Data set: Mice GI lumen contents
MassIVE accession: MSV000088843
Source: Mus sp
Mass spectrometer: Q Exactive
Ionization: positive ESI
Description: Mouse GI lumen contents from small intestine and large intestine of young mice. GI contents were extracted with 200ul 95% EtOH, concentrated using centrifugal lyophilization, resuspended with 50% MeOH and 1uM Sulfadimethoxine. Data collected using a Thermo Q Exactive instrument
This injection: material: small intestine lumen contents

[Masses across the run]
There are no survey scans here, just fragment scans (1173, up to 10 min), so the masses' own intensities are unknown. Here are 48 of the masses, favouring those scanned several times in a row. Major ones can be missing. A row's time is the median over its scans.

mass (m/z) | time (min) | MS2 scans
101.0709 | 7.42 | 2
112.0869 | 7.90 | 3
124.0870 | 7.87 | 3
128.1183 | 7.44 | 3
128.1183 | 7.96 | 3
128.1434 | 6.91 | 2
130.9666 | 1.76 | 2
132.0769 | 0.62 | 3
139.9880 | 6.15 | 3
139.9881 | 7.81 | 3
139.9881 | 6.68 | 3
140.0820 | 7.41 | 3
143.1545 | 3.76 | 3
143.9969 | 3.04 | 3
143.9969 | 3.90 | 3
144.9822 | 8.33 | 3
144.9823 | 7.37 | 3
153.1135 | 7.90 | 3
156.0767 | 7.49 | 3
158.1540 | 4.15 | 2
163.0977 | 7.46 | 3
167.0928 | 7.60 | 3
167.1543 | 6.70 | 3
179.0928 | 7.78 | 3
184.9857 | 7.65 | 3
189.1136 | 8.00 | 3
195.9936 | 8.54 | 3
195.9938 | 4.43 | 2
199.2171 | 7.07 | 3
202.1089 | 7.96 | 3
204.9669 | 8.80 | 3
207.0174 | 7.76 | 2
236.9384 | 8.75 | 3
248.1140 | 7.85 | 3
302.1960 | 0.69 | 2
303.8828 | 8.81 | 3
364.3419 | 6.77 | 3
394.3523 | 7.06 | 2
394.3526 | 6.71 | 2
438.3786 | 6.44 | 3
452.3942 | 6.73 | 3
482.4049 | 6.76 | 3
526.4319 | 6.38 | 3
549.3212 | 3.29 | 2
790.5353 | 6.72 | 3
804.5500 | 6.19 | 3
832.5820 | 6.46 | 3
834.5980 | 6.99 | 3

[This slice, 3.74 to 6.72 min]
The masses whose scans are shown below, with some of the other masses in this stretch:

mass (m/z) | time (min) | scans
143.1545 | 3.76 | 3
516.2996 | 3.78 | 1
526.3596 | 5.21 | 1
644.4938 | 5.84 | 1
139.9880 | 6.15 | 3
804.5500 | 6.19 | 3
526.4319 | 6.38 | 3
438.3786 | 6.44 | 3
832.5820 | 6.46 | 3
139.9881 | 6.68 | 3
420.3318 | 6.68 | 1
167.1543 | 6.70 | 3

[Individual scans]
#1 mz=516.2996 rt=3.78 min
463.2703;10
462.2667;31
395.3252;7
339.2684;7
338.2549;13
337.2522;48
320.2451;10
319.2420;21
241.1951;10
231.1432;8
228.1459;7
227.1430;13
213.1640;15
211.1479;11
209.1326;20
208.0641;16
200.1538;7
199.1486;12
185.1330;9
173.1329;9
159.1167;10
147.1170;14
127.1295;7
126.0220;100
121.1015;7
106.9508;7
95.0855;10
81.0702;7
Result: Fragments: 462.2667 C26H40NO4S+, 337.2522 C24H33O+, 126.0220 C2H8NO3S+. Formula C26H45NO7S, ion [M+H]+. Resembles Taurocholic acid (CC(CCC(=O)NCCS(=O)(=O)O)C1CCC2C3C(O)CC4CC(O)CCC4(C)C3CC(O)C12C) but not peak for peak; possibly an isomer.

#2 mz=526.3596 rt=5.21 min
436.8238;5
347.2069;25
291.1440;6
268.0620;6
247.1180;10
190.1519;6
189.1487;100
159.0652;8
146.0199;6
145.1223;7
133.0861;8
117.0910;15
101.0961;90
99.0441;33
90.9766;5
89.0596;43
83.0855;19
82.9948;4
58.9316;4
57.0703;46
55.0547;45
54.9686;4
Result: Peaks explained: 189.1487 C10H21O3+, 101.0961 C6H13O+. Likely formula C25H48O10 ([M+NH4]+, ion C25H52NO10+). Confidence 0.96.
Chance of each structure for C25H48O10 [M+NH4]+: 34% bis[2-[2-(2-butoxyethoxy)ethoxy]ethyl] pentanedioate, CCCCOCCOCCOCCOC(=O)CCCC(=O)OCCOCCOCCOCCCC; 3% CCCCOCCOCCOCCOC(=O)CCC(CCOCCOCCOCCCC)C(=O)O; 63% something else

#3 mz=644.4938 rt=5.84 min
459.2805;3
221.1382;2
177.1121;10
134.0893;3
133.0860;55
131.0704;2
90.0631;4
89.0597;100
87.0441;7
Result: Peaks explained: 459.2805 C20H43O11+, 221.1382 C10H21O5+, 177.1121 C8H17O4+, 133.0860 C6H13O3+, 89.0597 C4H9O2+, 87.0441 C4H7O2+. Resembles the [M+NH4]+ spectrum of Polidocanol (CCCCCCCCCCCCOCCOCCOCCOCCOCCOCCOCCOCCOCCO, m/z 600.4681); the precursor differs by +C2H4O. (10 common, 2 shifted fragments) That gives C32H66O11 ([M+NH4]+). Treat the relationship as a lead only.

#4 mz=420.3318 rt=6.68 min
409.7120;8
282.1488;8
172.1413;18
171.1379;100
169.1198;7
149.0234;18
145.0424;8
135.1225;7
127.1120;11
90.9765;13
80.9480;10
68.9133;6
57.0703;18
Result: Fragments: 171.1379 C10H19O2+, 127.1120 C8H15O+, 57.0703 C4H9+. Likely formula C22H42O6 ([M+NH4]+, ion C22H46NO6+). Confidence 0.93.
Chance of each structure for C22H42O6 [M+NH4]+: 19% 2-[2-(2-octanoyloxyethoxy)ethoxy]ethyl octanoate, CCCCCCCC(=O)OCCOCCOCCOC(=O)CCCCCCC; 4% Triethylene glycol bis(2-ethylhexanoate), CCCCC(CC)C(=O)OCCOCCOCCOC(=O)C(CC)CCCC; 77% something else

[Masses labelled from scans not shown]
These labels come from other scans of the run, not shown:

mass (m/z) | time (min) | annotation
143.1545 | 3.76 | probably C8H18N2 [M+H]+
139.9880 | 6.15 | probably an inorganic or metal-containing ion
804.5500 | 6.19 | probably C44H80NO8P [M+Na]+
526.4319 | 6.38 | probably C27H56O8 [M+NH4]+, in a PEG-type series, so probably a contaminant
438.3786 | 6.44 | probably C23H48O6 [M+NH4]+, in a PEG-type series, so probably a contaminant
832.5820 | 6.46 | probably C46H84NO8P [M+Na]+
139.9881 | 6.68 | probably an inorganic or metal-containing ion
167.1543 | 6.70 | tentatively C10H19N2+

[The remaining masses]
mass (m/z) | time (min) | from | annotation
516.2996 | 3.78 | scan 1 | tentatively Taurocholic acid or an isomer, C26H45NO7S [M+H]+
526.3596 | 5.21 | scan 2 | probably C25H48O10 [M+NH4]+
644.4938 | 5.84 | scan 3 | probably C32H66O11 [M+NH4]+, in a PEG-type series, so probably a contaminant
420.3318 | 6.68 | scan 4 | probably C22H42O6 [M+NH4]+